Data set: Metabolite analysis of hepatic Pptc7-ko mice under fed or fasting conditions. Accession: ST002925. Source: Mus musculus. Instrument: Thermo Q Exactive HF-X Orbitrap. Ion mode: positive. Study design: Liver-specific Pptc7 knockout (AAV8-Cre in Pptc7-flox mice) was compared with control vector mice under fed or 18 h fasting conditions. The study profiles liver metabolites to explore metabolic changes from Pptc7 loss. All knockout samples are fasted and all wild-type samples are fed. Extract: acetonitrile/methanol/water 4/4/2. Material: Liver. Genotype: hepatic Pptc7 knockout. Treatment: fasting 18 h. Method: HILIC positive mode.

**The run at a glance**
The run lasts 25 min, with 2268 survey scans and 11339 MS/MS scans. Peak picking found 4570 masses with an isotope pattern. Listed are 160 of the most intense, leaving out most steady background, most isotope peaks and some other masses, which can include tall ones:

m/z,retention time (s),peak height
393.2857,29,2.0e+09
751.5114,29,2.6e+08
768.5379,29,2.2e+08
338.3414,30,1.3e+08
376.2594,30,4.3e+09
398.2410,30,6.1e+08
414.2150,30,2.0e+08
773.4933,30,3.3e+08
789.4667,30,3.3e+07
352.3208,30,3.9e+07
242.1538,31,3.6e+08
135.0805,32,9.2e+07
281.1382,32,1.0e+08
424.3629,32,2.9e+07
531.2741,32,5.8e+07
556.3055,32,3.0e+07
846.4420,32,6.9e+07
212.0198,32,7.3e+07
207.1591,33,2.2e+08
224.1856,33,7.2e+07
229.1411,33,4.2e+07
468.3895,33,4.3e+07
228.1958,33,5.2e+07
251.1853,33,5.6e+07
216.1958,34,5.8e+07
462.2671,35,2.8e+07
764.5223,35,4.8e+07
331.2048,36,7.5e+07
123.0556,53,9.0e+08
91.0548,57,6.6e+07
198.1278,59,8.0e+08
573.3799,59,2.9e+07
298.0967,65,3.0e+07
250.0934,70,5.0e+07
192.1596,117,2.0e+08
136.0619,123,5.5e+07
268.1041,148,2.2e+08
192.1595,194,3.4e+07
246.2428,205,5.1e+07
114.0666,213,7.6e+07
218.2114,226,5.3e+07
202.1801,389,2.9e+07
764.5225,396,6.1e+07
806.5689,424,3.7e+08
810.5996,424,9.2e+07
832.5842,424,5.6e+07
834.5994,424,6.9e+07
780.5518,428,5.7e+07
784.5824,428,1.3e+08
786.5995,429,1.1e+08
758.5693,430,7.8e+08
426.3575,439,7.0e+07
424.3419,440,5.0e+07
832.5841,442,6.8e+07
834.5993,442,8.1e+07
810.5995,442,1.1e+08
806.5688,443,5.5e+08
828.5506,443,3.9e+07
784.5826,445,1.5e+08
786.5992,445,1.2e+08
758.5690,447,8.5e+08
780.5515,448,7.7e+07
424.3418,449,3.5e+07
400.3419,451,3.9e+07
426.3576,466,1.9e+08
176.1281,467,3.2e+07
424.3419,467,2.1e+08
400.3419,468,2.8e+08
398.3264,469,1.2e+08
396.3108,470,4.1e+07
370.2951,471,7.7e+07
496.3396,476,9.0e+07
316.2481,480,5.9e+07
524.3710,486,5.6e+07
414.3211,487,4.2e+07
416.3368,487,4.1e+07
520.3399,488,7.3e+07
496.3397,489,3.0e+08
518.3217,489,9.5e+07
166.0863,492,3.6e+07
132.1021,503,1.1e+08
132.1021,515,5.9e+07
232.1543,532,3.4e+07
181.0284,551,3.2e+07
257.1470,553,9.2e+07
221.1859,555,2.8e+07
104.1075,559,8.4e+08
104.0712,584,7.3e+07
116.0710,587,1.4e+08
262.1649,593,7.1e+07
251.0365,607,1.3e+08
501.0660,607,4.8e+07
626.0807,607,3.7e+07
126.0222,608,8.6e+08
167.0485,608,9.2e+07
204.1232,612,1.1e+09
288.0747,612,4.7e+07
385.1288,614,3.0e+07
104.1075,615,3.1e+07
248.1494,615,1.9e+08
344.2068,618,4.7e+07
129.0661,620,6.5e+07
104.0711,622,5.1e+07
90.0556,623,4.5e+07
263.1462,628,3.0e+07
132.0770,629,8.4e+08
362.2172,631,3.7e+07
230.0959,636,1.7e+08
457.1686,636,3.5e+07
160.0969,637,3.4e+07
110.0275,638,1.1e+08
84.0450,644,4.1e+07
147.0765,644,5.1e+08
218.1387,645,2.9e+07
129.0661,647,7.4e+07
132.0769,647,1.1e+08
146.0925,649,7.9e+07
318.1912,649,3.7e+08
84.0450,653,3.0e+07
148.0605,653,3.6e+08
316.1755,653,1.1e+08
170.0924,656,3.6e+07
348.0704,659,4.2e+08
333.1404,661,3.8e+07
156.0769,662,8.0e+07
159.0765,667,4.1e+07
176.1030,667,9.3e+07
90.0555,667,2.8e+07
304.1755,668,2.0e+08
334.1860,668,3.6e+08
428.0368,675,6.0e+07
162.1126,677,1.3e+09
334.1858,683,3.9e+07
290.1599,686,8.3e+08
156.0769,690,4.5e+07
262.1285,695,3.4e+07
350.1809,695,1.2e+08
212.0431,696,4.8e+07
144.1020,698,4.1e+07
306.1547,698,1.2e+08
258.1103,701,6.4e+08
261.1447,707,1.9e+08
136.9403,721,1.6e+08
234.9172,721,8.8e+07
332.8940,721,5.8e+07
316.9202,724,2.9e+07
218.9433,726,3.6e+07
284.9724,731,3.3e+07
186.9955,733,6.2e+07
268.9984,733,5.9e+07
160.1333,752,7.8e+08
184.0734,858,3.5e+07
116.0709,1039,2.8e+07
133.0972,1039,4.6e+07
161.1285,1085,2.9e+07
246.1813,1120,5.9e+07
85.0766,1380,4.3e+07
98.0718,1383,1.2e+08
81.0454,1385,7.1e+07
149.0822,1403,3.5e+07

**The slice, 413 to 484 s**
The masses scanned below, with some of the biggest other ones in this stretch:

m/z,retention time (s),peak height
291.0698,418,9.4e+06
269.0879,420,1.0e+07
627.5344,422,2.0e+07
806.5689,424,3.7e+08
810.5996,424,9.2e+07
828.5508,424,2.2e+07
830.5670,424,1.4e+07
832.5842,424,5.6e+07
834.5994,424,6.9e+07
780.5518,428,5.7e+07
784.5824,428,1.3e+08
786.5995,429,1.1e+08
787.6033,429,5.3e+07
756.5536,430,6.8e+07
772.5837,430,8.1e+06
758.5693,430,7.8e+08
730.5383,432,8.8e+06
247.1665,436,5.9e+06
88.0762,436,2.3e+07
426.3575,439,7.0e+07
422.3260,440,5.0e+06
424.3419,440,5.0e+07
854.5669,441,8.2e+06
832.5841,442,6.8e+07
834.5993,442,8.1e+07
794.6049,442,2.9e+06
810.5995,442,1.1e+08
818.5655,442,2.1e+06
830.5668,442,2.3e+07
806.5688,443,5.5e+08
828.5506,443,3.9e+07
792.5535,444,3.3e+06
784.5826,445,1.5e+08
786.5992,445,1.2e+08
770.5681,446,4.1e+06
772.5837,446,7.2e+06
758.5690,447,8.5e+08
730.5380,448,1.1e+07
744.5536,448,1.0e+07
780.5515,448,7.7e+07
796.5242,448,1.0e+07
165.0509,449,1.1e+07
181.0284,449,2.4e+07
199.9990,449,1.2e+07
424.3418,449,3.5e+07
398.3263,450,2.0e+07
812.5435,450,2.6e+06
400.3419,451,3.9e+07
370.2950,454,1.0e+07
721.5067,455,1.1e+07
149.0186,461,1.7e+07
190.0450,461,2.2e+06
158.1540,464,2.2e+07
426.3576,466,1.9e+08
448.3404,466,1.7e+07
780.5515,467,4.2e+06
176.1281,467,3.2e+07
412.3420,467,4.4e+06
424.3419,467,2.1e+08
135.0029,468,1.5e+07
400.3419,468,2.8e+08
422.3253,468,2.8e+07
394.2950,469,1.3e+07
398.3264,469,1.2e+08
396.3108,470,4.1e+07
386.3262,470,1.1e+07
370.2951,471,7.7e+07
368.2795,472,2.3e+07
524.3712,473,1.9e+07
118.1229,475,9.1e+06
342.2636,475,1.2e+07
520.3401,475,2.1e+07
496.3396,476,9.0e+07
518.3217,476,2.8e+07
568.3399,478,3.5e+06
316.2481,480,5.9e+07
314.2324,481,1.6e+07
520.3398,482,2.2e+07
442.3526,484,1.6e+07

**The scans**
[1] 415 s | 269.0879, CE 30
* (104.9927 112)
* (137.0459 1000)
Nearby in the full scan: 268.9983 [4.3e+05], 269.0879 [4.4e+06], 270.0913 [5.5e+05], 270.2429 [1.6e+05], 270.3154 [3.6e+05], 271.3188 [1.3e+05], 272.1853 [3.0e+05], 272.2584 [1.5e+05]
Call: [M+H]+ of C10H12N4O5, probably Inosine, O=c1nc[nH]c2c1ncn2C1OC(CO)C(O)C1O. Confidence 0.74. Class: Purine nucleosides.
Peaks:
137.0459 C5H5N4O+ from *n1cnc2c(=O)nc[nH]c21
Chance of each structure for C10H12N4O5 [M+H]+:
Inosine, O=c1nc[nH]c2c1ncn2C1OC(CO)C(O)C1O, p=74%
Allopurinol riboside, OCC1OC(n2ncc3c(O)ncnc32)C(O)C1O, p=8%
not listed, p=18%

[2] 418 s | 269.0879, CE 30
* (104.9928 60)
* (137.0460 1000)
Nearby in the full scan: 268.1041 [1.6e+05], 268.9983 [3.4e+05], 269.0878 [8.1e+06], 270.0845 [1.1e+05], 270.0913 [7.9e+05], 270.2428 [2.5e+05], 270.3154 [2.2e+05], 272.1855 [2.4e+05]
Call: [M+H]+ of C10H12N4O5, probably Inosine, O=c1nc[nH]c2c1ncn2C1OC(CO)C(O)C1O. Confidence 0.74. Class: Purine nucleosides.
Peaks:
137.0460 C5H5N4O+ from *n1cnc2c(=O)nc[nH]c21
Chance of each structure for C10H12N4O5 [M+H]+:
Inosine, O=c1nc[nH]c2c1ncn2C1OC(CO)C(O)C1O, p=74%
Allopurinol riboside, OCC1OC(n2ncc3c(O)ncnc32)C(O)C1O, p=8%
not listed, p=18%

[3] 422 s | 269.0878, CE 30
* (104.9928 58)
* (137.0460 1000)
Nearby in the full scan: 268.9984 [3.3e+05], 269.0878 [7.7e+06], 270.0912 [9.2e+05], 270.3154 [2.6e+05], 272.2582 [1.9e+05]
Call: [M+H]+ of C10H12N4O5, probably Inosine, O=c1nc[nH]c2c1ncn2C1OC(CO)C(O)C1O. Confidence 0.74. Class: Purine nucleosides.
Peaks:
137.0460 C5H5N4O+ from *n1cnc2c(=O)nc[nH]c21
Chance of each structure for C10H12N4O5 [M+H]+:
Inosine, O=c1nc[nH]c2c1ncn2C1OC(CO)C(O)C1O, p=74%
Allopurinol riboside, OCC1OC(n2ncc3c(O)ncnc32)C(O)C1O, p=8%
not listed, p=18%

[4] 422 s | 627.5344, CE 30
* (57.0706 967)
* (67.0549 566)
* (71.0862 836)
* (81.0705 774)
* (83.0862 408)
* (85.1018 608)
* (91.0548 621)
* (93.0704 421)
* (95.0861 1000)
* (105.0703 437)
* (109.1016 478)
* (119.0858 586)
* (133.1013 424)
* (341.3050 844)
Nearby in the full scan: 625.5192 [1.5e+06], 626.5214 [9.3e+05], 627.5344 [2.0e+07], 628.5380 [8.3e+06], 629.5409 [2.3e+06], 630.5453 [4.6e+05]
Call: Tentative composition C41H71O4+. Confidence 0.51.
Peaks:
57.0706 C4H9+
67.0549 C5H7+
71.0862 C5H11+
81.0705 C6H9+
83.0862 C6H11+
85.1018 C6H13+
91.0548 C7H7+
93.0704 C7H9+
95.0861 C7H11+
105.0703 C8H9+
109.1016 C8H13+
119.0858 C9H11+
133.1013 C10H13+
341.3050 C21H41O3+

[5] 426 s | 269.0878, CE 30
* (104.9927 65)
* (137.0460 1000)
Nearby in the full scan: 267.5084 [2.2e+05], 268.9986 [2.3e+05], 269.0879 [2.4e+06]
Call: [M+H]+ of C10H12N4O5, probably Inosine, O=c1nc[nH]c2c1ncn2C1OC(CO)C(O)C1O. Confidence 0.74.
Peaks:
137.0460 C5H5N4O+ from *n1cnc2c(=O)nc[nH]c21
Chance of each structure for C10H12N4O5 [M+H]+:
Inosine, O=c1nc[nH]c2c1ncn2C1OC(CO)C(O)C1O, p=74%
Allopurinol riboside, OCC1OC(n2ncc3c(O)ncnc32)C(O)C1O, p=8%
not listed, p=18%

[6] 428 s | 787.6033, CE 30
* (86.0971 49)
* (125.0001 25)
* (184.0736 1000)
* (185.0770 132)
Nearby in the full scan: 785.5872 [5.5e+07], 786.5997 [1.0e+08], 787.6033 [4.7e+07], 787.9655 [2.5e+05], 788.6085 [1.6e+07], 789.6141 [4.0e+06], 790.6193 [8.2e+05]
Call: Composition C44H85NO8P+; not identified further. Confidence 0.98. Class: Glycerophospholipids. The selected precursor is its M+1 isotope peak.

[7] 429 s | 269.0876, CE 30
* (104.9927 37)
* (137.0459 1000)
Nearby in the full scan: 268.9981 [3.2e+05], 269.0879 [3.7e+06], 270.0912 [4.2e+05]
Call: [M+H]+ of C10H12N4O5, probably Inosine, O=c1nc[nH]c2c1ncn2C1OC(CO)C(O)C1O. Confidence 0.74.
Peaks:
137.0459 C5H5N4O+ from *n1cnc2c(=O)nc[nH]c21
Chance of each structure for C10H12N4O5 [M+H]+:
Inosine, O=c1nc[nH]c2c1ncn2C1OC(CO)C(O)C1O, p=74%
Allopurinol riboside, OCC1OC(n2ncc3c(O)ncnc32)C(O)C1O, p=8%
not listed, p=18%

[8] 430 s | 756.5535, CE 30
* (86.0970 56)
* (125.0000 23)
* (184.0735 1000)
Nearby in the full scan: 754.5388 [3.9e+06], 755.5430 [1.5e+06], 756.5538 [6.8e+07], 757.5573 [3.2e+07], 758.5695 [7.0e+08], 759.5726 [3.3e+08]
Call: Likely formula C42H78NO8P ([M+H]+, ion C42H79NO8P+). Confidence 0.93. Class: Glycerophospholipids.
Peaks:
86.0970 C5H12N+
184.0735 C5H15NO4P+

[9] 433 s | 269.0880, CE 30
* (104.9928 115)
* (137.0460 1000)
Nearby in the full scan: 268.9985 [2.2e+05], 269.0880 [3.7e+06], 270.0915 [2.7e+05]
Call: [M+H]+ of C10H12N4O5, probably Inosine, O=c1nc[nH]c2c1ncn2C1OC(CO)C(O)C1O. Confidence 0.74.
Peaks:
137.0460 C5H5N4O+ from *n1cnc2c(=O)nc[nH]c21
Chance of each structure for C10H12N4O5 [M+H]+:
Inosine, O=c1nc[nH]c2c1ncn2C1OC(CO)C(O)C1O, p=74%
Allopurinol riboside, OCC1OC(n2ncc3c(O)ncnc32)C(O)C1O, p=8%
not listed, p=18%

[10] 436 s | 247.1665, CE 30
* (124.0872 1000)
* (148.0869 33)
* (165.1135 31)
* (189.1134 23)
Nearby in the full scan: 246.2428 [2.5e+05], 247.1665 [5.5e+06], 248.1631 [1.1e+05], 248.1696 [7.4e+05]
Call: Tentative composition C12H19N6+. Confidence 0.74.
Peaks:
124.0872 C6H10N3+

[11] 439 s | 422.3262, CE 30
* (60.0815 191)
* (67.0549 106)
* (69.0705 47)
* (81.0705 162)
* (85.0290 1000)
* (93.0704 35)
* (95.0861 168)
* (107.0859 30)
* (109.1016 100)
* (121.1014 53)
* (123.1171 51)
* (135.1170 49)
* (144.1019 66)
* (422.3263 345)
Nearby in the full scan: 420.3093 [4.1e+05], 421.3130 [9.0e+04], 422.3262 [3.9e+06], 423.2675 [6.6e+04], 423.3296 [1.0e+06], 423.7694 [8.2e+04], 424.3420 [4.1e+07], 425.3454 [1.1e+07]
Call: Composition C25H44NO4+; not identified further. Confidence 1.00. Class: Fatty Acyls.
Peaks:
60.0815 C3H10N+
67.0549 C5H7+
69.0705 C5H9+
81.0705 C6H9+
85.0290 C4H5O2+
95.0861 C7H11+
109.1016 C8H13+
121.1014 C9H13+
123.1171 C9H15+
135.1170 C10H15+
144.1019 C7H14NO2+
422.3263 C25H44NO4+ (precursor)

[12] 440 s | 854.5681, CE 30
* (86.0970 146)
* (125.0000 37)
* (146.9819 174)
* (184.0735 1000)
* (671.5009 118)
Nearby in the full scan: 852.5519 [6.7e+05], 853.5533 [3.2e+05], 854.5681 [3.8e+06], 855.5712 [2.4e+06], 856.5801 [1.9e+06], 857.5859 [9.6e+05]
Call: Composition C48H82NNaO8P+; not identified further. Confidence 0.97. Class: Glycerophospholipids. Another ion of the same compound would help confirm this.
Peaks:
86.0970 C5H12N+
146.9819 C2H5NaO4P+

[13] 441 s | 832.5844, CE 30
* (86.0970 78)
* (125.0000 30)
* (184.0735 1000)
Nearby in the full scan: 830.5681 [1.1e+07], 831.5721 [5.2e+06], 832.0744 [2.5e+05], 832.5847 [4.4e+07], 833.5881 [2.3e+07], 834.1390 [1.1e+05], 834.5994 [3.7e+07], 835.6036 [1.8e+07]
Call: Lipid: PC 40:7 (C48H82NO8P, [M+H]+). Only the total of carbons and double bonds is known.
Peaks:
86.0970 C5H12N+
184.0735 C5H15NO4P+

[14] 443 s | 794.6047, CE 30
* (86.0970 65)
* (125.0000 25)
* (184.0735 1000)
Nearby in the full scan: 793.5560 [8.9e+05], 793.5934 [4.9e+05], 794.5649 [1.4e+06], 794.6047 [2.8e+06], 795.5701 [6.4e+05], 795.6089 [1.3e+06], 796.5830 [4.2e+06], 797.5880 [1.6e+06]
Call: Lipid: PC O-38:5 (C46H84NO7P, [M+H]+). Only the total of carbons and double bonds is known.
Peaks:
86.0970 C5H12N+
184.0735 C5H15NO4P+

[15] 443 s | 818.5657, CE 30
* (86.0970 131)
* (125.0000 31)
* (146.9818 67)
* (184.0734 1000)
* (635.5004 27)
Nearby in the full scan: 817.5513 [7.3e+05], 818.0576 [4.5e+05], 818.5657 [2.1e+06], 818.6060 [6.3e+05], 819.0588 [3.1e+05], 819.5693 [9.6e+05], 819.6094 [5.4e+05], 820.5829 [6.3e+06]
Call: Composition C45H82NNaO8P+; not identified further. Confidence 0.97. Class: Glycerophospholipids.
Peaks:
86.0970 C5H12N+
146.9818 C2H5NaO4P+

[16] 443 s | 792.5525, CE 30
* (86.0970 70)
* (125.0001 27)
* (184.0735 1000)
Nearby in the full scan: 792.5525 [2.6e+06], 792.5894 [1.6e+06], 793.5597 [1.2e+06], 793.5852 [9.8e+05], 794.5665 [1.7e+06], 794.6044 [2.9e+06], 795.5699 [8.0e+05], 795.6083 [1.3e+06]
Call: Composition C43H80NNaO8P+; not identified further. Confidence 0.96. Class: Glycerophospholipids. Another ion of the same compound would help confirm this.
Peaks:
86.0970 C5H12N+

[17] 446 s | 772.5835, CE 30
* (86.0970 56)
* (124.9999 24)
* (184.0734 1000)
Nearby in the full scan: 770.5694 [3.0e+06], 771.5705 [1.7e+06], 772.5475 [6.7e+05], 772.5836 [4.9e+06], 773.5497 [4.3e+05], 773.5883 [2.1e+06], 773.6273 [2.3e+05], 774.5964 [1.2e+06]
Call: Composition C43H83NO8P+; not identified further. Confidence 1.00. Class: Glycerophospholipids.
Peaks:
86.0970 C5H12N+
184.0734 C5H15NO4P+

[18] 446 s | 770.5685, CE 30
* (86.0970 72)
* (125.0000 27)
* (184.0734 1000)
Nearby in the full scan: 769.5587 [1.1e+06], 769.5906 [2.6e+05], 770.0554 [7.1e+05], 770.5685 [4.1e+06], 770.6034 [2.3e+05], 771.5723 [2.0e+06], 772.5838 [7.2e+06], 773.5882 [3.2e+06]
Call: Composition C43H81NO8P+; not identified further. Confidence 1.00. Class: Glycerophospholipids.
Peaks:
86.0970 C5H12N+
184.0734 C5H15NO4P+

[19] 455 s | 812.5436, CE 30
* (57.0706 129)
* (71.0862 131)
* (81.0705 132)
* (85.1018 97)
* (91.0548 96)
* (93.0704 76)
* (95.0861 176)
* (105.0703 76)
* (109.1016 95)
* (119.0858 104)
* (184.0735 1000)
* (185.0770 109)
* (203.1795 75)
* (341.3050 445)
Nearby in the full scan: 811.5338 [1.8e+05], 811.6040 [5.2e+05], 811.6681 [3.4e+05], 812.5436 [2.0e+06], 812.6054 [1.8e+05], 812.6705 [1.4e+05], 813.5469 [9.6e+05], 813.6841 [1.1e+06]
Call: Likely formula C44H78NO10P ([M+H]+, ion C44H79NO10P+). Confidence 0.97. Class: Glycerophospholipids.
Peaks:
57.0706 C4H9+
71.0862 C5H11+
81.0705 C6H9+
85.1018 C6H13+
91.0548 C7H7+
93.0704 C7H9+
95.0861 C7H11+
105.0703 C8H9+
109.1016 C8H13+
119.0858 C9H11+
184.0735 C5H15NO4P+
203.1795 C15H23+
341.3050 C21H41O3+

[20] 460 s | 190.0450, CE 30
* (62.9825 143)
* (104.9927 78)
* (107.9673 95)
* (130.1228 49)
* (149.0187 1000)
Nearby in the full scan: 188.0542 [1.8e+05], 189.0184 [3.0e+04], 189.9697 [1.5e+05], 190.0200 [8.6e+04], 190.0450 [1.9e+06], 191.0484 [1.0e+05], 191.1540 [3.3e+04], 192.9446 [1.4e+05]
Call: Tentative formulas, best first: C8H13ClNS+ 0.46. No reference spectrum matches.

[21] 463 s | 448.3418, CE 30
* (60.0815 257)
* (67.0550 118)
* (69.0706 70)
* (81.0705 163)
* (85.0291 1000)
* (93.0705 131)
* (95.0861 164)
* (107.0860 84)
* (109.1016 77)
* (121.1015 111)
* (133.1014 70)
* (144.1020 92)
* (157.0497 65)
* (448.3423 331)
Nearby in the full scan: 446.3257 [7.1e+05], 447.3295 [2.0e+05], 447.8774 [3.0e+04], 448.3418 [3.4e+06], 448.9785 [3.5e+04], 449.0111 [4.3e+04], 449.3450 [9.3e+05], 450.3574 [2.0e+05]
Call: Composition C27H46NO4+; not identified further. Confidence 1.00. Class: Fatty Acyls.
Peaks:
60.0815 C3H10N+
67.0550 C5H7+
69.0706 C5H9+
81.0705 C6H9+
85.0291 C4H5O2+
93.0705 C7H9+
95.0861 C7H11+
107.0860 C8H11+
109.1016 C8H13+
121.1015 C9H13+
133.1014 C10H13+
144.1020 C7H14NO2+
157.0497 C7H9O4+
448.3423 C27H46NO4+ (precursor)

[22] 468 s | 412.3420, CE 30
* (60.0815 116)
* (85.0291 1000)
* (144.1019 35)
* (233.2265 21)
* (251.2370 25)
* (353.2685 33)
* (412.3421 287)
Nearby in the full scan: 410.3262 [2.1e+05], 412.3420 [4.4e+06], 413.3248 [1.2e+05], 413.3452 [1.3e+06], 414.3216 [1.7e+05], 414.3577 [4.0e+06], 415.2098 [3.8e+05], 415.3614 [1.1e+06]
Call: Lipid: CAR 17:1 (C24H45NO4, [M+H]+). Double-bond position and branching are not determined.
Peaks:
60.0815 C3H10N+
85.0291 C4H5O2+
412.3421 C24H46NO4+ (precursor)

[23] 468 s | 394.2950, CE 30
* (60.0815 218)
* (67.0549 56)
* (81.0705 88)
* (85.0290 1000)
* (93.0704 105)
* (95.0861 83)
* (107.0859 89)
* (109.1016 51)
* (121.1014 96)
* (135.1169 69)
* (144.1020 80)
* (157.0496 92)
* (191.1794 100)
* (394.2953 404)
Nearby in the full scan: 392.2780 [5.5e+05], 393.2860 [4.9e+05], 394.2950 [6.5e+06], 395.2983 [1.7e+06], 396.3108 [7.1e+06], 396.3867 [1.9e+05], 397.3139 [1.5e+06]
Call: Composition C23H40NO4+; not identified further. Confidence 1.00. Class: Fatty Acyls.
Peaks:
60.0815 C3H10N+
67.0549 C5H7+
81.0705 C6H9+
85.0290 C4H5O2+
93.0704 C7H9+
95.0861 C7H11+
107.0859 C8H11+
109.1016 C8H13+
121.1014 C9H13+
135.1169 C10H15+
144.1020 C7H14NO2+
157.0496 C7H9O4+
191.1794 C14H23+
394.2953 C23H40NO4+ (precursor)

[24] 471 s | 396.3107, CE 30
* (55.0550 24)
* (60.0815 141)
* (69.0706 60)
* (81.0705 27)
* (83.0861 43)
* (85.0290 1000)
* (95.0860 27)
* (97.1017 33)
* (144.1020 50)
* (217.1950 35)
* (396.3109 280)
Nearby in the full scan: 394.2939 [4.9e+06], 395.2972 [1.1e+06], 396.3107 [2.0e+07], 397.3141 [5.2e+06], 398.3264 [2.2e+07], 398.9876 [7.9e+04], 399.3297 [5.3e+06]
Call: Composition C23H42NO4+; not identified further. Confidence 1.00. Class: Fatty Acyls.
Peaks:
60.0815 C3H10N+
69.0706 C5H9+
83.0861 C6H11+
85.0290 C4H5O2+
144.1020 C7H14NO2+
396.3109 C23H42NO4+ (precursor)

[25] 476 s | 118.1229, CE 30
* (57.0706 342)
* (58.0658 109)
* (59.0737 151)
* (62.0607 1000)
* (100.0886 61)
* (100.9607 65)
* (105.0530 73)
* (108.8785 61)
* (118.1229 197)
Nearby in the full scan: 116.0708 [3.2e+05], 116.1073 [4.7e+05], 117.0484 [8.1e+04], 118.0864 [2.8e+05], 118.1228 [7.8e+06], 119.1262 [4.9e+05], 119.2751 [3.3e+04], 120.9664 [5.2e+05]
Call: Likely formula C6H15NO ([M+H]+, ion C6H16NO+). Confidence 0.96.
Peaks:
57.0706 C4H9+ (loss of C2H7NO)
58.0658 C3H8N+ (loss of C3H8O)
62.0607 C2H8NO+ (loss of C4H8)
118.1229 C6H16NO+ (precursor)
Chance of each structure for C6H15NO [M+H]+:
2-(butan-2-ylamino)ethanol, CCC(C)NCCO, p=36%
not listed, p=64%

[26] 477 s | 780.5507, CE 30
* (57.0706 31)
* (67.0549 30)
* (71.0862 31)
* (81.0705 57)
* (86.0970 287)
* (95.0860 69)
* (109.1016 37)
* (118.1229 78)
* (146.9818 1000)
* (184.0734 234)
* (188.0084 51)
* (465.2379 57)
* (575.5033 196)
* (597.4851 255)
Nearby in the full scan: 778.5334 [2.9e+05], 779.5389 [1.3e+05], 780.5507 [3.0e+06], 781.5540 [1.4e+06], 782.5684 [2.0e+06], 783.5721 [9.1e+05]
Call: Likely formula C42H80NO8P ([M+Na]+, ion C42H80NNaO8P+). Confidence 0.96. Class: Glycerophospholipids.
Peaks:
81.0705 C6H9+
86.0970 C5H12N+
95.0860 C7H11+
118.1229 C6H16NO+
146.9818 C2H5NaO4P+
188.0084 C4H8NNaO4P+
465.2379 C23H39NaO6P+
597.4851 C37H66NaO4+

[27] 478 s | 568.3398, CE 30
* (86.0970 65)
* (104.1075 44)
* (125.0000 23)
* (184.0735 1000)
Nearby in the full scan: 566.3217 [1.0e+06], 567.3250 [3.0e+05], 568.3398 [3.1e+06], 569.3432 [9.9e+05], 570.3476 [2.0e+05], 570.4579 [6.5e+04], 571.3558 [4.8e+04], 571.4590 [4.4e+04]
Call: Fragments are those of a lysophosphatidylcholine. Mass fits LPC 22:6, C30H50NO7P, as [M+H]+. The chain is known only by its carbons and double bonds.
Peaks:
86.0970 C5H12N+
104.1075 C5H14NO+
184.0735 C5H15NO4P+

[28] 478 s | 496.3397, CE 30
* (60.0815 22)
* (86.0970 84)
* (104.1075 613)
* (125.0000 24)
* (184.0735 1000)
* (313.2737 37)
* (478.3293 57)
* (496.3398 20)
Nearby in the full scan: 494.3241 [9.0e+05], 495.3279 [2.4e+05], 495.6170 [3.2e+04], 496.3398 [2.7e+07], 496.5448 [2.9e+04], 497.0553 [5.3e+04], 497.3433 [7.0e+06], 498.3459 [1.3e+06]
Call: Fragments are those of a lysophosphatidylcholine. Mass fits LPC 16:0, C24H50NO7P, as [M+H]+. The spectrum gives chain length, not branching or attachment site.
Peaks:
86.0970 C5H12N+
104.1075 C5H14NO+
184.0735 C5H15NO4P+
478.3293 C24H49NO6P+ (loss of H2O)
496.3398 C24H51NO7P+ (precursor)

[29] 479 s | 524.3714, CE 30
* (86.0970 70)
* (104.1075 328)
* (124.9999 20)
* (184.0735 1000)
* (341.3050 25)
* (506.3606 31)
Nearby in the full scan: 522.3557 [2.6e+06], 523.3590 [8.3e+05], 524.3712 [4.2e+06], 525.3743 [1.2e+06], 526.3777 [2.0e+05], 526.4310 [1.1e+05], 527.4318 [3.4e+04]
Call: LPC 18:0, C26H54NO7P, [M+H]+; lysophosphatidylcholine by its class-specific fragments. The spectrum gives chain length, not branching or attachment site.
Peaks:
86.0970 C5H12N+
104.1075 C5H14NO+
184.0735 C5H15NO4P+

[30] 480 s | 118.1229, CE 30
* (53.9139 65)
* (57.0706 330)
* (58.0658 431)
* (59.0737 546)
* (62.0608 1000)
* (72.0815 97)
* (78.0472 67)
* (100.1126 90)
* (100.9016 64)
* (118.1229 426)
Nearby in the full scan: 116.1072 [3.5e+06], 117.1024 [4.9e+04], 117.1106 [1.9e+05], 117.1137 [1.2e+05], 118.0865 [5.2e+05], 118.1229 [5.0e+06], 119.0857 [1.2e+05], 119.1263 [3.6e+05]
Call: Likely formula C6H15NO ([M+H]+, ion C6H16NO+). Confidence 0.97.
Peaks:
57.0706 C4H9+ (loss of C2H7NO)
58.0658 C3H8N+ (loss of C3H8O)
62.0608 C2H8NO+ (loss of C4H8)
72.0815 C4H10N+ (loss of C2H6O)
100.1126 C6H14N+ (loss of H2O)
118.1229 C6H16NO+ (precursor)
Chance of each structure for C6H15NO [M+H]+:
2-(butan-2-ylamino)ethanol, CCC(C)NCCO, p=36%
not listed, p=64%

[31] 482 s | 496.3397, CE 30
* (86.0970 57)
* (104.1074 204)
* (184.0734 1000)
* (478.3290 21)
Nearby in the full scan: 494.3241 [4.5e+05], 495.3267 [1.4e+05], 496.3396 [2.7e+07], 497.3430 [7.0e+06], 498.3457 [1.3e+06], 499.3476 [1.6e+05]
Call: [M+H]+ of LPC 16:0, C24H50NO7P (rule-based lipid annotation). Branching and the place of the chain on the backbone are not determined.
Peaks:
86.0970 C5H12N+
104.1074 C5H14NO+
184.0734 C5H15NO4P+

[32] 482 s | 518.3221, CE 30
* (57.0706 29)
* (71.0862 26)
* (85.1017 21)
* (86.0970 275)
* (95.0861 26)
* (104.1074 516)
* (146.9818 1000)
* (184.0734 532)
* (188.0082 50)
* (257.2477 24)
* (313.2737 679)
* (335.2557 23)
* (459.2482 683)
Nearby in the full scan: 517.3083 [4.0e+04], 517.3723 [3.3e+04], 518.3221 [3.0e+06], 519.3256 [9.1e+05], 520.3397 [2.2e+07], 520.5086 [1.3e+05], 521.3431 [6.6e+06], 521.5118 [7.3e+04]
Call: Elutes with scan 28, and together they fit one molecule, C24H50NO7P, as [M+H]+ there and [M+Na]+ here. Lipid LPC 16:0 (C24H50NO7P, [M+Na]+), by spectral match. (lysophosphatidylcholine).
Peaks:
57.0706 C4H9+
71.0862 C5H11+
85.1017 C6H13+
86.0970 C5H12N+
95.0861 C7H11+
104.1074 C5H14NO+
146.9818 C2H5NaO4P+
313.2737 C19H37O3+
459.2482 C21H41NaO7P+ (loss of C3H9N)

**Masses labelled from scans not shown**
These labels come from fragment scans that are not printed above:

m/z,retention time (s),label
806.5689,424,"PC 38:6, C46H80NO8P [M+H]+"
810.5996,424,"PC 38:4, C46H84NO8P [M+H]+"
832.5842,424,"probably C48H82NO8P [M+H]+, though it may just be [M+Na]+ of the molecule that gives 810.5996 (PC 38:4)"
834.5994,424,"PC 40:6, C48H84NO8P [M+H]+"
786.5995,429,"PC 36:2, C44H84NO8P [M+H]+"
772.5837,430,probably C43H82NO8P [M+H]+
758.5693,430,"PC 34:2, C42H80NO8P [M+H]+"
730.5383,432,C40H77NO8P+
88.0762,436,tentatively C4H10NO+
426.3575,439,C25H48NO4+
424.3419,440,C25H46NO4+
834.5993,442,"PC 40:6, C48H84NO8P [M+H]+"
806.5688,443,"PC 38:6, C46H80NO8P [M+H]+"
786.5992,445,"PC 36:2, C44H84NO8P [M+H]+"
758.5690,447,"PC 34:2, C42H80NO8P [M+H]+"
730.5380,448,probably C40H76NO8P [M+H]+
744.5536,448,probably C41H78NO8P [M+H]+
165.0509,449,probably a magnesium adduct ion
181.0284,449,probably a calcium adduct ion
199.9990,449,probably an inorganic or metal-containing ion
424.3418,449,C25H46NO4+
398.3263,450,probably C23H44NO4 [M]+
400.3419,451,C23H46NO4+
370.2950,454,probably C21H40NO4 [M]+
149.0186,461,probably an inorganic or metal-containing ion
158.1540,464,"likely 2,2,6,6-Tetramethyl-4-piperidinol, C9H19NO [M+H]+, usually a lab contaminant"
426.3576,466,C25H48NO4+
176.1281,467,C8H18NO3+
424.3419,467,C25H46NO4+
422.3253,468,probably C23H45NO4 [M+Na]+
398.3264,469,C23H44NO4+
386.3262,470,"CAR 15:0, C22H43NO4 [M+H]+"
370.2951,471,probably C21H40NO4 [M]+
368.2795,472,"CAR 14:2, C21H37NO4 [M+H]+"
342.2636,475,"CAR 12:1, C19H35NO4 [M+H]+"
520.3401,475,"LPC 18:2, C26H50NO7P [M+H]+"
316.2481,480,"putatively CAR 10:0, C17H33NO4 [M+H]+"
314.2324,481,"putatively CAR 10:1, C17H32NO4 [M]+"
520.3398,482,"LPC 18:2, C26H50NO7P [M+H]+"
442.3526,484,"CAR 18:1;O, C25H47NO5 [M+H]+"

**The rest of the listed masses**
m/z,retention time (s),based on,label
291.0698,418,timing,probably [M+Na]+ of the molecule that gives 269.0879 (likely Inosine)
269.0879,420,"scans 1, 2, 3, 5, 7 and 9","likely Inosine, C10H12N4O5 [M+H]+"
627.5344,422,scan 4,tentatively C41H71O4+
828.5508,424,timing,probably [M+Na]+ of the molecule that gives 806.5689 (PC 38:6)
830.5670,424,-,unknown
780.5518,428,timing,probably [M+Na]+ of the molecule that gives 758.5693 (PC 34:2)
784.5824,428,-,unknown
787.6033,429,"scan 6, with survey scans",probably an isotope peak of 786.5995
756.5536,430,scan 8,probably C42H78NO8P [M+H]+
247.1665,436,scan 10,tentatively C12H19N6+
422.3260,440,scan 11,C25H44NO4+
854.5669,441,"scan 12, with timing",probably [M+Na]+ of the molecule that gives 832.5841 (PC 40:7)
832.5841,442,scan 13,"PC 40:7, C48H82NO8P [M+H]+"
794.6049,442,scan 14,"PC O-38:5, C46H84NO7P [M+H]+"
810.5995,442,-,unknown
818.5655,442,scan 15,C45H82NNaO8P+
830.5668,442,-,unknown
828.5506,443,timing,probably [M+Na]+ of the molecule that gives 806.5688 (PC 38:6)
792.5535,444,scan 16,probably C43H80NNaO8P+
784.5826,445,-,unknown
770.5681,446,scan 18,C43H81NO8P+
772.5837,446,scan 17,C43H83NO8P+
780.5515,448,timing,probably [M+Na]+ of the molecule that gives 758.5690 (PC 34:2)
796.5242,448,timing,probably [M+K]+ of the molecule that gives 758.5690 (PC 34:2)
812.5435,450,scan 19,probably C44H78NO10P [M+H]+
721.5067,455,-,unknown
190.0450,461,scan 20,unknown
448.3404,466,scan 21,C27H46NO4+
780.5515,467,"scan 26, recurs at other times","probably C42H80NO8P [M+Na]+ (perhaps background, or a peak's tail)"
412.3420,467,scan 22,"CAR 17:1, C24H45NO4 [M+H]+"
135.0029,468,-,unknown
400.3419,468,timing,probably [M+H]+ of the molecule that gives 422.3253 (C23H45NO4)
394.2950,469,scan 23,C23H40NO4+
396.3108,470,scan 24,C23H42NO4+
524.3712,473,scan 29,"LPC 18:0, C26H54NO7P [M+H]+"
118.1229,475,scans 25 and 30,probably C6H15NO [M+H]+
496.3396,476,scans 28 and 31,"LPC 16:0, C24H50NO7P [M+H]+"
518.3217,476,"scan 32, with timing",probably [M+Na]+ of the molecule that gives 496.3396 (LPC 16:0)
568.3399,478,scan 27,"LPC 22:6, C30H50NO7P [M+H]+"

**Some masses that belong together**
- At 420 s, 2 masses probably come from one molecule, likely Inosine (C10H12N4O5): 269.0879 [M+H]+ and 291.0698 [M+Na]+.
- At 424 s, 2 masses probably come from one molecule, PC 38:6 (C46H80NO8P): 806.5689 [M+H]+ and 828.5508 [M+Na]+.
- At 430 s, 2 masses probably come from one molecule, PC 34:2 (C42H80NO8P): 758.5693 [M+H]+ and 780.5518 [M+Na]+.
- At 442 s, 2 masses probably come from one molecule, PC 40:7 (C48H82NO8P): 832.5841 [M+H]+ and 854.5669 [M+Na]+.
- At 443 s, 2 masses probably come from one molecule, PC 38:6 (C46H80NO8P): 806.5688 [M+H]+ and 828.5506 [M+Na]+.
- At 447 s, 3 masses probably come from one molecule, PC 34:2 (C42H80NO8P): 758.5690 [M+H]+, 780.5515 [M+Na]+ and 796.5242 [M+K]+.
- At 468 s, 2 masses probably come from one molecule, C23H45NO4: 422.3253 [M+Na]+ and 400.3419 [M+H]+.
- At 476 s, 2 masses probably come from one molecule, LPC 16:0 (C24H50NO7P): 496.3396 [M+H]+ and 518.3217 [M+Na]+.